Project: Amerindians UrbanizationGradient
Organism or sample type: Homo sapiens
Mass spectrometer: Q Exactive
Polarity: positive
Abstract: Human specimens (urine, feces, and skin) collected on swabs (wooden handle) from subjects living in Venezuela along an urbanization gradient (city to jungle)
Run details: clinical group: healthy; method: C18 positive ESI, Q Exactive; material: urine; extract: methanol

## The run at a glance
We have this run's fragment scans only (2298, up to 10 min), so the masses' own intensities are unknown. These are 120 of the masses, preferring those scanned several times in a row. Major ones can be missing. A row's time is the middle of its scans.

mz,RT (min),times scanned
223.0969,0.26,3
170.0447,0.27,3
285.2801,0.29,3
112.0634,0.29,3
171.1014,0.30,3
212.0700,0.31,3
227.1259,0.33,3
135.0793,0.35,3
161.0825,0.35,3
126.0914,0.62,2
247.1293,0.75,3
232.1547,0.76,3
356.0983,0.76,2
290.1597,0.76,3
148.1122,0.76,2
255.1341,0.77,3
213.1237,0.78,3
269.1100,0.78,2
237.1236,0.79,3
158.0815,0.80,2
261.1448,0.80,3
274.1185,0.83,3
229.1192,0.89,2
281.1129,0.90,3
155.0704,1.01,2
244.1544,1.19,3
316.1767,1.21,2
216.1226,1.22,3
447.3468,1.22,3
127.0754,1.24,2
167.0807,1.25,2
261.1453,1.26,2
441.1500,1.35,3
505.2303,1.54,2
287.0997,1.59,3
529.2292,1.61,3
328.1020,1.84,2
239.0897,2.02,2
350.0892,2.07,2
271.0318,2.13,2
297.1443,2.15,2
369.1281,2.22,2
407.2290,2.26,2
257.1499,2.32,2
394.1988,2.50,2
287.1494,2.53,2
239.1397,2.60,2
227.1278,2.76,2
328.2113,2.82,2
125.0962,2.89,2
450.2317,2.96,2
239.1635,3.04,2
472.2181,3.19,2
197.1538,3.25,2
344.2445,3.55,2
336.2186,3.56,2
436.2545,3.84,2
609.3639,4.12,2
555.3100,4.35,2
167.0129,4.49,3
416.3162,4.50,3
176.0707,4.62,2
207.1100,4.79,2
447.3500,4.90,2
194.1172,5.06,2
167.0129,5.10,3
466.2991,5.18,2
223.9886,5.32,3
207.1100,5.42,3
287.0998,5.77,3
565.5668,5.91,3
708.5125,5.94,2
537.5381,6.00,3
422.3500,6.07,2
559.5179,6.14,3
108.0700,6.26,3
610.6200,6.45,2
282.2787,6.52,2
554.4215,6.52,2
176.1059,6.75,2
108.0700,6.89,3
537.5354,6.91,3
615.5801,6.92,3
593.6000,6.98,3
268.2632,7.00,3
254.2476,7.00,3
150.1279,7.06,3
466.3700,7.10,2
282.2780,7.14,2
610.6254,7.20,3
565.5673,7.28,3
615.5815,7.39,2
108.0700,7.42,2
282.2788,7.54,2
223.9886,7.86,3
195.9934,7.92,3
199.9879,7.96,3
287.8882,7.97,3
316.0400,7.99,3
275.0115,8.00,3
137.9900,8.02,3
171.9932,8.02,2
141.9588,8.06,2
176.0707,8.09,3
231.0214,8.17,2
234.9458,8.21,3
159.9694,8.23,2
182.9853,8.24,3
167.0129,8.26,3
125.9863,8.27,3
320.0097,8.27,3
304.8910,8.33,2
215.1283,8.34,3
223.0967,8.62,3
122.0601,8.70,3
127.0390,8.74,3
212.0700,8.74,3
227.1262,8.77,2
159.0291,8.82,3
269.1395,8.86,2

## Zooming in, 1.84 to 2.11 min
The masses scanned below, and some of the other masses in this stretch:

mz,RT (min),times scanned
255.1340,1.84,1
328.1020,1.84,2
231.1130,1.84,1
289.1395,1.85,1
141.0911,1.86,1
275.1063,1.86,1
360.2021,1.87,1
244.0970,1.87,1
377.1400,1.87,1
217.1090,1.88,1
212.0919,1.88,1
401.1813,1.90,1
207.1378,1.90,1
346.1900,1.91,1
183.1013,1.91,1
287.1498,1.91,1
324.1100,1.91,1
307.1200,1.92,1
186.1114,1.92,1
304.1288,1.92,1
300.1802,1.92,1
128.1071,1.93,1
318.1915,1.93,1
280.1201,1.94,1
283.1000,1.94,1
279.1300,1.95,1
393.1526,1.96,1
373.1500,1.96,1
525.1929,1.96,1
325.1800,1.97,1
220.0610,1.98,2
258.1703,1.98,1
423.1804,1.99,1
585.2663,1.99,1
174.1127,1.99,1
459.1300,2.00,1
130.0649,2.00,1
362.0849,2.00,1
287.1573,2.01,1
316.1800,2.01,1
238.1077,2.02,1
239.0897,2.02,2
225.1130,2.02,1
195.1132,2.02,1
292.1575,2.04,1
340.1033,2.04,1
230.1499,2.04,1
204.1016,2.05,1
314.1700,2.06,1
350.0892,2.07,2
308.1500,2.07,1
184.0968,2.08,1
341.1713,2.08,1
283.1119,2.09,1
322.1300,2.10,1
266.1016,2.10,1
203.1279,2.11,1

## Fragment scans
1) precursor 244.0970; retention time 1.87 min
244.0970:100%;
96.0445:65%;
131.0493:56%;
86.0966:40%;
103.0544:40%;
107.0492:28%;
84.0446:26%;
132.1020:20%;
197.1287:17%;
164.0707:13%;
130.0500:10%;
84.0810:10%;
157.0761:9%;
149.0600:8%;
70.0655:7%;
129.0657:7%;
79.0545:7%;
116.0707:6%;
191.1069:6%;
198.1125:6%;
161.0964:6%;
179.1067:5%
Likely formula C14H14NO3 ([M]+, ion C14H14NO3+). (p = 0.77).
Ranked candidates for C14H14NO3 [M]+:
- 2-(3-hydroxypyridin-1-ium-1-yl)-3-phenylpropanoate, O=C(O)C(Cc1ccccc1)[n+]1cccc(O)c1: 46%
- something else: 54%
Peaks:
- 70.0655 C4H8N+ (C10H6O3 lost)
- 79.0545 C6H7+ (C8H7NO3 lost)
- 84.0446 C4H6NO+ (C10H8O2 lost)
- 96.0445 C5H6NO+ (C9H8O2 lost)
- 103.0544 C8H7+ (C6H7NO3 lost)
- 107.0492 C7H7O+ (C7H7NO2 lost)
- 130.0500 C5H8NO3+ (C9H6 lost)
- 131.0493 C9H7O+ (C5H7NO2 lost)
- 149.0600 C9H9O2+ (C5H5NO lost)
- 161.0964 C11H13O+ (C3HNO2 lost)
- 164.0707 C9H10NO2+ (C5H4O lost)
- 244.0970 precursor

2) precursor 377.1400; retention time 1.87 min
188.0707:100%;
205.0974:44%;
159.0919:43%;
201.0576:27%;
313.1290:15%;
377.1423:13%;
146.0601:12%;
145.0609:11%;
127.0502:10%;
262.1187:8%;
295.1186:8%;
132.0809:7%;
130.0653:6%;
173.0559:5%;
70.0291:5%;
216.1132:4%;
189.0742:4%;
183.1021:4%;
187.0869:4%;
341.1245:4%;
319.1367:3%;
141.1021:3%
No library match. Ranked ion formulas (unconfirmed): C16H21N6O3S+, score 0.15. By mass alone: 173.0559 C6H9N2O4+, 159.0919 C10H11N2+, 145.0609 C5H9N2O3+, 132.0809 C9H10N+, 130.0653 C9H8N+, 127.0502 C5H7N2O2+, 70.0291 C3H4NO+. Often a marker: 159.0919 (tryptophan immonium); isomers are possible.

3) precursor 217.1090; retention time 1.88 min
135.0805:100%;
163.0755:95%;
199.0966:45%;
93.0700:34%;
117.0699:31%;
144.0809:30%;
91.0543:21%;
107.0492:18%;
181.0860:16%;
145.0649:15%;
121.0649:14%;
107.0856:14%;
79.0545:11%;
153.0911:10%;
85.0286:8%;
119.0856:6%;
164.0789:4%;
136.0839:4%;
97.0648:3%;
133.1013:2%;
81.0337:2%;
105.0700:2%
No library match. No confident formula. By mass alone: 144.0809 C10H10N+, 107.0856 C8H11+, 93.0700 C7H9+, 85.0286 C4H5O2+, 79.0545 C6H7+.

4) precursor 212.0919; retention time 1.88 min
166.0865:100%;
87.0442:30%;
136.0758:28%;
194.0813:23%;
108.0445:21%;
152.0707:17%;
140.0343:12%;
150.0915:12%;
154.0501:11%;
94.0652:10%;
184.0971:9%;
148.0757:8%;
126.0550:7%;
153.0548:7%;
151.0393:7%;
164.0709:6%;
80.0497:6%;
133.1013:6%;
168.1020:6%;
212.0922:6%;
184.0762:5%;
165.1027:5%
Likely formula C10H13NO4 ([M+H]+, ion C10H14NO4+). (p = 0.78).
Peaks:
- 80.0497 C5H6N+ (C5H8O4 lost)
- 87.0442 C4H7O2+ (C6H7NO2 lost)
- 94.0652 C6H8N+ (C4H6O4 lost)
- 108.0445 C6H6NO+ (C4H8O3 lost)
- 126.0550 C6H8NO2+ (C4H6O2 lost)
- 136.0758 C8H10NO+ (C2H4O3 lost)
- 140.0343 C6H6NO3+ (C4H8O lost)
- 148.0757 C9H10NO+ (CH2O2 + H2O lost)
- 150.0915 C9H12NO+ (CH2O3 lost)
- 151.0393 C8H7O3+ (C2H7NO lost)
- 152.0707 C8H10NO2+ (C2H4O2 lost)
- 153.0548 C8H9O3+ (C2H5NO lost)
- 154.0501 C7H8NO3+ (C3H6O lost)
- 164.0709 C9H10NO2+ (CH4O2 lost)
- 166.0865 C9H12NO2+ (CH2O2 lost)
- 168.1020 C9H14NO2+ (CO2 lost)
- 184.0971 C9H14NO3+ (CO lost)
- 194.0813 C10H12NO3+ (H2O lost)
- 212.0922 precursor

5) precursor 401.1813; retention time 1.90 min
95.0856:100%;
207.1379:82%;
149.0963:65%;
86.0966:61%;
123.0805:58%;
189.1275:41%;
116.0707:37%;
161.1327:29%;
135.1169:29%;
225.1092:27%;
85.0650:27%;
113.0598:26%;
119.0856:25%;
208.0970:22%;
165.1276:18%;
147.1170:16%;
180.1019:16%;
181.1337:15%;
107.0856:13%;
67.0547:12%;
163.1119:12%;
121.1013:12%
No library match. No confident formula. By mass alone: 163.1119 C11H15O+, 161.1327 C12H17+, 149.0963 C10H13O+, 147.1170 C11H15+, 135.1169 C10H15+, 121.1013 C9H13+, 119.0856 C9H11+, 116.0707 C5H10NO2+, 113.0598 C6H9O2+, 107.0856 C8H11+, 95.0856 C7H11+, 86.0966 C5H12N+, 85.0650 C5H9O+, 67.0547 C5H7+. Often a marker: 86.0966 (leucine or isoleucine immonium); isomers are possible.

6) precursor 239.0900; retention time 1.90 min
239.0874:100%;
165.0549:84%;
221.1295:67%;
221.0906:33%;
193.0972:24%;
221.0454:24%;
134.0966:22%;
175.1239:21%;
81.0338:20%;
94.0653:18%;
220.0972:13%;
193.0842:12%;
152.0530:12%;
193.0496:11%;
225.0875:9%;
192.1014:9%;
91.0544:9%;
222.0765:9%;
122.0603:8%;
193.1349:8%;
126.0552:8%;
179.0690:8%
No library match. No confident formula. Neutral losses: CH2O2 to 193.0842. By mass alone: 134.0966 C9H12N+, 122.0603 C7H8NO+, 94.0653 C6H8N+, 91.0544 C7H7+, 81.0338 C5H5O+.

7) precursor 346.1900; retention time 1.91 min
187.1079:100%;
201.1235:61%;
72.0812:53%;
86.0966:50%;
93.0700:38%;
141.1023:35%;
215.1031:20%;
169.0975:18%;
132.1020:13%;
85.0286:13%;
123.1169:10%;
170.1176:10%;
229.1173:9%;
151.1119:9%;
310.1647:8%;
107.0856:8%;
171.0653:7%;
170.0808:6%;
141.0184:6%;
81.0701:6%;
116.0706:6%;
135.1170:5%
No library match. No confident formula. By mass alone: 169.0975 C8H13N2O2+, 132.1020 C6H14NO2+, 123.1169 C9H15+, 116.0706 C5H10NO2+, 107.0856 C8H11+, 93.0700 C7H9+, 86.0966 C5H12N+, 85.0286 C4H5O2+, 81.0701 C6H9+, 72.0812 C4H10N+. Often a marker: 86.0966 (leucine or isoleucine immonium); isomers are possible.

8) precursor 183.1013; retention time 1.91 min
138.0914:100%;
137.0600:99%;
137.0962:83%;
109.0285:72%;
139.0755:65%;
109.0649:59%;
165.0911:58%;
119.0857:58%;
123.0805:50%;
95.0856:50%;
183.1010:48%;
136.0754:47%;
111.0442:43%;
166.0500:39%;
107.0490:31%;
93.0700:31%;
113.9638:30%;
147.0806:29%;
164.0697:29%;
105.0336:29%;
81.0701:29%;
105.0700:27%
Ion formula C10H15O3+; adduct and structure open. (p = 0.99).
Peaks:
- 81.0701 C6H9+ (C4H6O3 lost)
- 93.0700 C7H9+ (C3H6O3 lost)
- 95.0856 C7H11+ (C3H4O3 lost)
- 105.0336 C7H5O+
- 105.0700 C8H9+ (C2H6O3 lost)
- 107.0490 C7H7O+ (C3H8O2 lost)
- 109.0285 C6H5O2+ (C4H10O lost)
- 109.0649 C7H9O+ (C3H6O2 lost)
- 111.0442 C6H7O2+ (C4H8O lost)
- 119.0857 C9H11+ (CH2O2 + H2O lost)
- 123.0805 C8H11O+ (C2H4O2 lost)
- 137.0600 C8H9O2+ (C2H6O lost)
- 137.0962 C9H13O+ (CH2O2 lost)
- 139.0755 C8H11O2+ (C2H4O lost)
- 147.0806 C10H11O+ (2 H2O lost)
- 165.0911 C10H13O2+ (H2O lost)
- 183.1010 precursor

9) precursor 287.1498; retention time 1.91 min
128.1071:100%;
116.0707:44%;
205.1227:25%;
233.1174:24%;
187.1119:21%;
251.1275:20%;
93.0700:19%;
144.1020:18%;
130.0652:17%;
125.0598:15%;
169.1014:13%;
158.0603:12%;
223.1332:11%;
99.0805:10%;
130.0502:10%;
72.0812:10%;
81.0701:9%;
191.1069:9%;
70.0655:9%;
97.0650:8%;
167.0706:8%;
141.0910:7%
Tentative composition C14H23O6+. This ion alone may not settle the call. Some main peaks are unassigned, so the spectrum may be mixed.

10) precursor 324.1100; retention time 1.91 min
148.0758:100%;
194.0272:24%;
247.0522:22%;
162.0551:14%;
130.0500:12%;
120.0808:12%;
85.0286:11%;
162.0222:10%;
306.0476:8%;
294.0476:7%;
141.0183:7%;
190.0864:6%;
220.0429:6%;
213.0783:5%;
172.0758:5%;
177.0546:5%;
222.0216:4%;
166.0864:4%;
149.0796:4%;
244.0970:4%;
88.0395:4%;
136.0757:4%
Likely formula C15H17NO7 ([M+H]+, ion C15H18NO7+). (p = 0.71).
Peaks:
- 85.0286 C4H5O2+
- 120.0808 C8H10N+
- 130.0500 C5H8NO3+ (C10H10O4 lost)
- 141.0183 C6H5O4+ (C9H13NO3 lost)
- 148.0758 C9H10NO+ (C6H8O6 lost)
- 162.0551 C9H8NO2+ (C6H10O5 lost)
- 166.0864 C9H12NO2+ (C6H6O5 lost)
- 172.0758 C11H10NO+ (C4H8O6 lost)
- 177.0546 C10H9O3+ (C5H9NO4 lost)
- 190.0864 C11H12NO2+ (C4H6O5 lost)

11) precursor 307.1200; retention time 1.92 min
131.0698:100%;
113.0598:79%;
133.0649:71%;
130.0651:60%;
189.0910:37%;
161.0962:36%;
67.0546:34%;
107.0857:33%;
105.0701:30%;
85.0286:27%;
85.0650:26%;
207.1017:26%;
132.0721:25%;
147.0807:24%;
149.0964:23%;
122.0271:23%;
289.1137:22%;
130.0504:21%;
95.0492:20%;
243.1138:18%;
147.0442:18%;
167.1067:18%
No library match. Ranked ion formulas (unconfirmed): C14H16FN4O3+, score 0.18. By mass alone: 149.0964 C10H13O+, 130.0651 C9H8N+, 113.0598 C6H9O2+, 107.0857 C8H11+, 105.0701 C8H9+, 85.0650 C5H9O+, 85.0286 C4H5O2+, 67.0546 C5H7+. Often a marker: 130.0651 (indole methylene); isomers are possible.

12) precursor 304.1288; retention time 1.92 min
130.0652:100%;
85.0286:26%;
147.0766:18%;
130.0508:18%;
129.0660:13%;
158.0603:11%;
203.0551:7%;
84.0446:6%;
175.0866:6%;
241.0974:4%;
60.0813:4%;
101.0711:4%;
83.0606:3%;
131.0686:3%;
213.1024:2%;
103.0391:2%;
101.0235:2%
[M+H]+ of C15H17N3O4, probably indol-3-ylacetylglutamine, NC(=O)CCC(NC(=O)Cc1c[nH]c2ccccc12)C(=O)O. (p = 0.71). Likely class: Carboxylic acids and derivatives.
Ranked candidates for C15H17N3O4 [M+H]+:
- indol-3-ylacetylglutamine, NC(=O)CCC(NC(=O)Cc1c[nH]c2ccccc12)C(=O)O: 71%
- something else: 29%
Peaks:
- 84.0446 C4H6NO+
- 85.0286 C4H5O2+
- 129.0660 C5H9N2O2+ (C10H9NO2 lost)
- 130.0508 C5H8NO3+ (*C(CCC(N)=O)C(=O)O)
- 130.0652 C9H8N+ indolylmethyl (quinolinium)
- 147.0766 C5H11N2O3+ (*NC(CCC(N)=O)C(=O)O)
- 158.0603 C10H8NO+ (*C(=O)Cc1c[nH]c2ccccc12)
- 175.0866 C10H11N2O+ (*NC(=O)Cc1c[nH]c2ccccc12)
- 241.0974 C14H13N2O2+ (CH5NO2 lost)

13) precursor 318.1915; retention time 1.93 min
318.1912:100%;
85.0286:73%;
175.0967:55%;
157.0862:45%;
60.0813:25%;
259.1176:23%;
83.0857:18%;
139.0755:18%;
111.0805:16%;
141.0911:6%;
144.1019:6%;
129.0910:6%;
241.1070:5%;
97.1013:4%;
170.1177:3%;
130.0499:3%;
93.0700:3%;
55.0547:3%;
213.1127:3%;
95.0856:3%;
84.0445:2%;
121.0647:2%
Tentatively the lipid CAR 8:1;O2 (C15H27NO6, [M+H]+). (p = 0.52).
Peaks:
- 60.0813 C3H10N+
- 83.0857 C6H11+
- 85.0286 C4H5O2+
- 97.1013 C7H13+
- 111.0805 C7H11O+
- 129.0910 C7H13O2+ (C8H15NO4 lost)
- 130.0499 C5H8NO3+ (C10H20O3 lost)
- 139.0755 C8H11O2+ (C7H17NO4 lost)
- 141.0911 C8H13O2+ (C7H15NO4 lost)
- 144.1019 C7H14NO2+ (C8H14O4 lost)
- 157.0862 C8H13O3+ (C7H15NO3 lost)
- 170.1177 C9H16NO2+ (C6H12O4 lost)
- 175.0967 C8H15O4+ (C7H13NO2 lost)
- 241.1070 C12H17O5+
- 259.1176 C12H19O6+ (C3H9N lost)
- 318.1912 precursor

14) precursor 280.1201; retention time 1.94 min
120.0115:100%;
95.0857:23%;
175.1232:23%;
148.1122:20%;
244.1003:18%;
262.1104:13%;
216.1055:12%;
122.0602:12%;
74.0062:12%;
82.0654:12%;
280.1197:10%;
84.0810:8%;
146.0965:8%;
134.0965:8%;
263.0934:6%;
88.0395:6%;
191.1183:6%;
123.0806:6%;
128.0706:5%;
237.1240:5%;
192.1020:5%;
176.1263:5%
Likely formula C11H21NO5S ([M+H]+, ion C11H22NO5S+). (p = 0.74).
Ranked candidates for C11H21NO5S [M+H]+:
- CCCCCC(O)C(SCC(N)C(=O)O)C(=O)O (in silico): 15%
- something else: 85%
Peaks:
- 74.0062 C2H4NS+
- 82.0654 C5H8N+ (C6H14O5S lost)
- 84.0810 C5H10N+ (C6H12O5S lost)
- 88.0395 C3H6NO2+ (C8H16O3S lost)
- 95.0857 C7H11+ (C4H11NO5S lost)
- 120.0115 C3H6NO2S+ (C8H16O3 lost)
- 122.0602 C7H8NO+
- 123.0806 C8H11O+
- 128.0706 C6H10NO2+ (C5H12O3S lost)
- 134.0965 C9H12N+
- 146.0965 C10H12N+
- 148.1122 C10H14N+
- 192.1020 C11H14NO2+
- 216.1055 C10H18NO2S+ (CH2O2 + H2O lost)
- 244.1003 C11H18NO3S+ (2 H2O lost)
- 262.1104 C11H20NO4S+ (H2O lost)
- 280.1197 precursor

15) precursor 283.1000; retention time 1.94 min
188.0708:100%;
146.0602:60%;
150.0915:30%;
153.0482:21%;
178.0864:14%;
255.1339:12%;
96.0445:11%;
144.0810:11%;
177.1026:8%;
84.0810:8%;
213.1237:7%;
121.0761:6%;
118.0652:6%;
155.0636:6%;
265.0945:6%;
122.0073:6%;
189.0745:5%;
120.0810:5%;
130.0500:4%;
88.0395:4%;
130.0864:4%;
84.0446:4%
Reads as calcium adduct ion (CaC8H23N2O4S+). (p = 0.53)

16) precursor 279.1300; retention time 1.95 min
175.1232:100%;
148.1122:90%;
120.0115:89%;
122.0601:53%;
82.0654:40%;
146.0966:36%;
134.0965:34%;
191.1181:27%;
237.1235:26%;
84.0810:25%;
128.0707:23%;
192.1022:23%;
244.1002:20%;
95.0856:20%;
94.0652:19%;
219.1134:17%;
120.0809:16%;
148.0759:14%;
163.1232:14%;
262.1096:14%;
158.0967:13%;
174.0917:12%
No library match. No confident formula. By mass alone: 163.1232 C10H15N2+, 148.1122 C10H14N+, 134.0965 C9H12N+, 122.0601 C7H8NO+, 120.0809 C8H10N+, 95.0856 C7H11+, 94.0652 C6H8N+, 84.0810 C5H10N+, 82.0654 C5H8N+. Often a marker: 120.0809 (phenylalanine immonium), 84.0810 (lysine or pipecolate immonium); isomers are possible.

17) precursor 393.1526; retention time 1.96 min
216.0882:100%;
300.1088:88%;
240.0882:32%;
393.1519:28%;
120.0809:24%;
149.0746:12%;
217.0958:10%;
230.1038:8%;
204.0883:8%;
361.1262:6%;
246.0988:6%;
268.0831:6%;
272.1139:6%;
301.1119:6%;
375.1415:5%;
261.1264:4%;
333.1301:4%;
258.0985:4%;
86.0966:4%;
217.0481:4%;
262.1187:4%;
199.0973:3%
[M+H]+ of C16H20N6O6; best candidate, uncertain: COC(=O)NC(C(=O)OC)C(O)Cc1c(C)nc2n(C)c3nc[nH]c3c(=O)n12. (p = 0.65). Likely class: Carboxylic acids and derivatives.
Ranked candidates for C16H20N6O6 [M+H]+:
- COC(=O)NC(C(=O)OC)C(O)Cc1c(C)nc2n(C)c3nc[nH]c3c(=O)n12: 65%
- COC(=O)NC(CC(O)c1c(C)nc2n(C)c3nc[nH]c3c(=O)n12)C(=O)OC (in silico): 3%
- something else: 32%
Peaks:
- 120.0809 C8H10N+
- 204.0883 C9H10N5O+ (C7H11NO5 lost)
- 216.0882 C10H10N5O+ (C6H11NO5 lost)
- 230.1038 C11H12N5O+ (C5H9NO5 lost)
- 300.1088 C14H14N5O3+ (C2H7NO3 lost)
- 361.1262 C15H17N6O5+ (CH4O lost)
- 375.1415 C16H19N6O5+ (H2O lost)
- 393.1519 precursor

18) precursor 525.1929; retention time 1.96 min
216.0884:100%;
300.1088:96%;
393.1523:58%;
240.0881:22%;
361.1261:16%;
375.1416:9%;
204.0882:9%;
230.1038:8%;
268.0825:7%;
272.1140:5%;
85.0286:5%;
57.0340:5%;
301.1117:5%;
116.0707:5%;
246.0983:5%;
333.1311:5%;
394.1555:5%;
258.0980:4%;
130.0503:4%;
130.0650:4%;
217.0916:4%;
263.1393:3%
[M+H]+ of C21H28N6O10; best candidate, uncertain: COC(=O)NC(C(=O)OC)C(O)Cc1c(C)nc2n(C)c3c(ncn3C3OC(CO)C(O)C3O)c(=O)n12. (p = 0.59). Likely class: Purine nucleosides.
Ranked candidates for C21H28N6O10 [M+H]+:
- COC(=O)NC(C(=O)OC)C(O)Cc1c(C)nc2n(C)c3c(ncn3C3OC(CO)C(O)C3O)c(=O)n12: 59%
- something else: 41%
Peaks:
- 57.0340 C3H5O+
- 85.0286 C4H5O2+
- 116.0707 C5H10NO2+
- 204.0882 C9H10N5O+
- 216.0884 C10H10N5O+
- 393.1523 C16H21N6O6+ (C5H8O4 lost)

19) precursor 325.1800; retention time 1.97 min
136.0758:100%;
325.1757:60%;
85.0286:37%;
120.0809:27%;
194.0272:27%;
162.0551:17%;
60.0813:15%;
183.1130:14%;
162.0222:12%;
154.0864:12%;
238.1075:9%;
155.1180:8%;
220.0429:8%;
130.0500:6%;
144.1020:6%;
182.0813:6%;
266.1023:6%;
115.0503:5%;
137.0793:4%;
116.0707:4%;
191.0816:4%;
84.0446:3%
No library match. No confident formula. By mass alone: 136.0758 C8H10NO+, 120.0809 C8H10N+, 115.0503 C4H7N2O2+, 85.0286 C4H5O2+, 60.0813 C3H10N+. Often a marker: 136.0758 (tyrosine immonium), 120.0809 (phenylalanine immonium), 85.0286 (the acylcarnitine marker); isomers are possible.

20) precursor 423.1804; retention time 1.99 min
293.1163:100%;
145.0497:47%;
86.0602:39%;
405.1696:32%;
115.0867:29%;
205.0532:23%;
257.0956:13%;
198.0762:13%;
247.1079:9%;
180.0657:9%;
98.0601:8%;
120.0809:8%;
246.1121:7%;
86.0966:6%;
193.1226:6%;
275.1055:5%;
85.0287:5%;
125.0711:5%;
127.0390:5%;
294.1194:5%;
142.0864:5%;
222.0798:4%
[M+H]+ of C17H30N2O8S; best candidate, uncertain: CC(C)(CO)C(O)C(=O)NCCC(=O)NCCSC(=O)CC(O)CCC(=O)O. (p = 0.65).
Ranked candidates for C17H30N2O8S [M+H]+:
- CC(C)(CO)C(O)C(=O)NCCC(=O)NCCSC(=O)CC(O)CCC(=O)O: 65%
- something else: 35%
Peaks:
- 85.0287 C4H5O2+
- 86.0602 C4H8NO+
- 86.0966 C5H12N+
- 98.0601 C5H8NO+
- 115.0867 C5H11N2O+
- 120.0809 C8H10N+
- 125.0711 C6H9N2O+
- 127.0390 C6H7O3+
- 142.0864 C7H12NO2+
- 145.0497 C6H9O4+
- 180.0657 C9H10NO3+
- 193.1226 C12H17O2+
- 198.0762 C9H12NO4+
- 205.0532 C8H13O4S+
- 222.0798 C8H16NO4S+
- 246.1121 C14H16NO3+
- 257.0956 C11H17N2O3S+ (C6H14O5 lost)
- 275.1055 C11H19N2O4S+ (C6H12O4 lost)
- 293.1163 C11H21N2O5S+ (C6H10O3 lost)
- 405.1696 C17H29N2O7S+ (H2O lost)

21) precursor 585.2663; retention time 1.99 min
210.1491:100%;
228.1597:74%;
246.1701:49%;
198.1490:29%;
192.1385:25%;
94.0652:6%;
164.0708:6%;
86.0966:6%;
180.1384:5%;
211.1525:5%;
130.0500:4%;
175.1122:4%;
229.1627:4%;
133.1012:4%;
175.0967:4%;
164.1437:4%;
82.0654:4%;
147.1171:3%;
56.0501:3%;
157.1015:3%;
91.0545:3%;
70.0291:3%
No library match. Ranked ion formulas (unconfirmed): C27H41N2O12+, score 0.32. By mass alone: 94.0652 C6H8N+, 86.0966 C5H12N+.

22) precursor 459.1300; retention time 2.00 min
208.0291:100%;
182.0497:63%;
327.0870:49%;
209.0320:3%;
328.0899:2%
[M+H]+ of C16H22N6O8S, probably CSc1nc(NC(=O)NC(C(=O)O)C(C)O)c2ncn(C3OC(CO)C(O)C3O)c2n1. (p = 0.74). Likely class: Purine nucleosides.
Ranked candidates for C16H22N6O8S [M+H]+:
- CSc1nc(NC(=O)NC(C(=O)O)C(C)O)c2ncn(C3OC(CO)C(O)C3O)c2n1: 74%
- something else: 26%
Peaks:
- 182.0497 C6H8N5S+
- 208.0291 C7H6N5OS+
- 327.0870 C11H15N6O4S+ (*n1cnc2c(NC(=O)NC(C(=O)O)C(C)O)nc(SC)nc21)

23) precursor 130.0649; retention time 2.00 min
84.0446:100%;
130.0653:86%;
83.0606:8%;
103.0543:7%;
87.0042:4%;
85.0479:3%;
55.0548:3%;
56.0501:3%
Tentative composition C9H8N+. This ion alone may not settle the call.

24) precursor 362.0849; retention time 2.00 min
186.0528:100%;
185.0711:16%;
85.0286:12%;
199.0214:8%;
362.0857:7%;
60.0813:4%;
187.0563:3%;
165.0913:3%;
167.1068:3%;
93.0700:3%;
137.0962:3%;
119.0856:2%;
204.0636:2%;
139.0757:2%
Likely formula C15H17NO8 ([M+Na]+, ion C15H17NNaO8+). (p = 0.82). Likely class: Organooxygen compounds.
Peaks:
- 85.0286 C4H5O2+
- 186.0528 C9H9NNaO2+ (C6H8O6 lost)
- 199.0214 C6H8NaO6+ (C9H9NO2 lost)
- 362.0857 precursor

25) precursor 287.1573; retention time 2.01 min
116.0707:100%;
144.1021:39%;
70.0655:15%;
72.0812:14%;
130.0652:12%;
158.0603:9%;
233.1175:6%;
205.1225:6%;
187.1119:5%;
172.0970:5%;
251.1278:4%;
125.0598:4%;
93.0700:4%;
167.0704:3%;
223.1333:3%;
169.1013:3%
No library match. No confident formula. By mass alone: 144.1021 C7H14NO2+, 130.0652 C9H8N+, 116.0707 C5H10NO2+, 72.0812 C4H10N+, 70.0655 C4H8N+. Often a marker: 70.0655 (proline immonium); isomers are possible.

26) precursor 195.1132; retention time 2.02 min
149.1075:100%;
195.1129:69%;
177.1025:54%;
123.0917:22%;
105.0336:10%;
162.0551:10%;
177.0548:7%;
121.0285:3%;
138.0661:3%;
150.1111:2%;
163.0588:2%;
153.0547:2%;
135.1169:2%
Ion formula C10H15N2O2+; adduct and structure open. (p = 0.99).
Ranked candidates for C10H14N2O2 [M+H]+:
- 3-ethyl-4-(1H-imidazol-5-ylmethyl)oxolan-2-one, CCC1C(=O)OCC1Cc1cnc[nH]1: 11%
- Laccarin, CC(O)=C1C(O)=NC2C1=NCCC2C: 7%
- 3-(4,5,6,7-tetrahydro-1H-benzimidazol-2-yl)propanoic acid, O=C(O)CCc1nc2c([nH]1)CCCC2: 4%
- something else: 78%
Peaks:
- 105.0336 C7H5O+ (C3H10N2O lost)
- 123.0917 C7H11N2+ (C3H4O2 lost)
- 149.1075 C9H13N2+ (CH2O2 lost)
- 177.1025 C10H13N2O+ (H2O lost)
- 195.1129 precursor

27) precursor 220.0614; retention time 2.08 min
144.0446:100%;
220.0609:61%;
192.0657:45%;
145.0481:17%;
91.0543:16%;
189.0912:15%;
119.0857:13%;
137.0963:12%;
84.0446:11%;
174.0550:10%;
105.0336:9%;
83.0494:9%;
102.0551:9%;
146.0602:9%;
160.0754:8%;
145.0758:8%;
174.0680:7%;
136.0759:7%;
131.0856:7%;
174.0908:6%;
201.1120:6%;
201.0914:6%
Likely formula C11H9NO4 ([M+H]+, ion C11H10NO4+). (p = 0.87).
Ranked candidates for C11H9NO4 [M+H]+:
- 4-hydroxy-8-methoxyquinoline-2-carboxylic acid, COc1cccc2c(O)cc(C(=O)O)nc12: 15%
- COc1cc(C(=O)O)nc2c(O)cccc12: 9%
- something else: 76%
Peaks:
- 83.0494 C5H7O+ (C6H3NO3 lost)
- 84.0446 C4H6NO+ (C7H4O3 lost)
- 91.0543 C7H7+ (C4H3NO4 lost)
- 105.0336 C7H5O+ (C4H5NO3 lost)
- 136.0759 C8H10NO+ (C3O3 lost)
- 144.0446 C9H6NO+ (C2H4O3 lost)
- 146.0602 C9H8NO+ (C2H2O3 lost)
- 174.0550 C10H8NO2+ (CH2O2 lost)
- 192.0657 C10H10NO3+ (CO lost)
- 220.0609 precursor

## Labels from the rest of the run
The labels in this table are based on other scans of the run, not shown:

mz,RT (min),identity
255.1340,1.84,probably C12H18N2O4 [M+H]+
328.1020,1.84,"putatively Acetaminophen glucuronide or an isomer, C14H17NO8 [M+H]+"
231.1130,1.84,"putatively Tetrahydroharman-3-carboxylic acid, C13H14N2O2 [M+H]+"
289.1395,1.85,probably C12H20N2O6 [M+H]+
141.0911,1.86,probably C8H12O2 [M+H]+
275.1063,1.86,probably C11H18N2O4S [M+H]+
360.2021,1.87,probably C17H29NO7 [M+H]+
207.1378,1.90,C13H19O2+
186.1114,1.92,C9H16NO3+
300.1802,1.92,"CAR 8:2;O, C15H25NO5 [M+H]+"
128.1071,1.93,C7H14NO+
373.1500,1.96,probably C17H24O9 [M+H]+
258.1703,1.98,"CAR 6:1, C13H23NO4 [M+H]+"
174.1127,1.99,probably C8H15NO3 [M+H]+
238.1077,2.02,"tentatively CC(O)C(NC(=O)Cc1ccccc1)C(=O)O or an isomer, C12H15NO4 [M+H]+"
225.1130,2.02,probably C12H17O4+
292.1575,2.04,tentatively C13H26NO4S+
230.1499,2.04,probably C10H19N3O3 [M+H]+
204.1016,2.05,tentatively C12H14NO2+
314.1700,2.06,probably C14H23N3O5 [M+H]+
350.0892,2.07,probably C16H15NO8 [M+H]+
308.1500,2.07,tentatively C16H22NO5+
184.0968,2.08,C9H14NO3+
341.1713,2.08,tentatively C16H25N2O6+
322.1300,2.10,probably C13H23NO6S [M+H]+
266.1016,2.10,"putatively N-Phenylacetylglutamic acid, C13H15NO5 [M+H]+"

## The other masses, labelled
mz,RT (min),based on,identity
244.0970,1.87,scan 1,probably C14H14NO3 [M]+
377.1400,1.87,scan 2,no label
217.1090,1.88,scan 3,no label
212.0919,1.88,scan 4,probably C10H13NO4 [M+H]+
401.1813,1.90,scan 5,no label
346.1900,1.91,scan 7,no label
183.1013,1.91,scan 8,C10H15O3+
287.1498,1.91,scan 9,tentatively C14H23O6+ (the spectrum may be mixed)
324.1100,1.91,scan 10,probably C15H17NO7 [M+H]+
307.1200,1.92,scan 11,no label
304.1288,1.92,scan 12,"likely indol-3-ylacetylglutamine, C15H17N3O4 [M+H]+"
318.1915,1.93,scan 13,"tentatively CAR 8:1;O2, C15H27NO6 [M+H]+"
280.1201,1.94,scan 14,probably C11H21NO5S [M+H]+
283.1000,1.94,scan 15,probably a calcium adduct ion
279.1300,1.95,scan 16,no label
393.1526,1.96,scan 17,"tentatively COC(=O)NC(C(=O)OC)C(O)Cc1c(C)nc2n(C)c3nc[nH]c3c(=O)n12, C16H20N6O6 [M+H]+"
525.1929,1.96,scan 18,"tentatively COC(=O)NC(C(=O)OC)C(O)Cc1c(C)nc2n(C)c3c(ncn3C3OC(CO)C(O)C3O)c(=O)n12, C21H28N6O10 [M+H]+"
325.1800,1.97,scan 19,no label
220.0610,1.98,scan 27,probably C11H9NO4 [M+H]+
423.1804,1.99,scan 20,"tentatively CC(C)(CO)C(O)C(=O)NCCC(=O)NCCSC(=O)CC(O)CCC(=O)O, C17H30N2O8S [M+H]+"
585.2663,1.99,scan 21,no label
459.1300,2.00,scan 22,"likely CSc1nc(NC(=O)NC(C(=O)O)C(C)O)c2ncn(C3OC(CO)C(O)C3O)c2n1, C16H22N6O8S [M+H]+"
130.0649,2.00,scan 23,tentatively C9H8N+
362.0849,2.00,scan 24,probably C15H17NO8 [M+Na]+
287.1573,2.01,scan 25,no label
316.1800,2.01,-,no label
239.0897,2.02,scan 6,no label
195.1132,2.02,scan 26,C10H15N2O2+
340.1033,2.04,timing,probably [M+H]+ of the molecule that gives 362.0849 (C15H17NO8)
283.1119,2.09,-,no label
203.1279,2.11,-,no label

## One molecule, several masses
- At 2.00 min, 2 masses probably come from one molecule, C15H17NO8: 362.0849 [M+Na]+ and 340.1033 [M+H]+.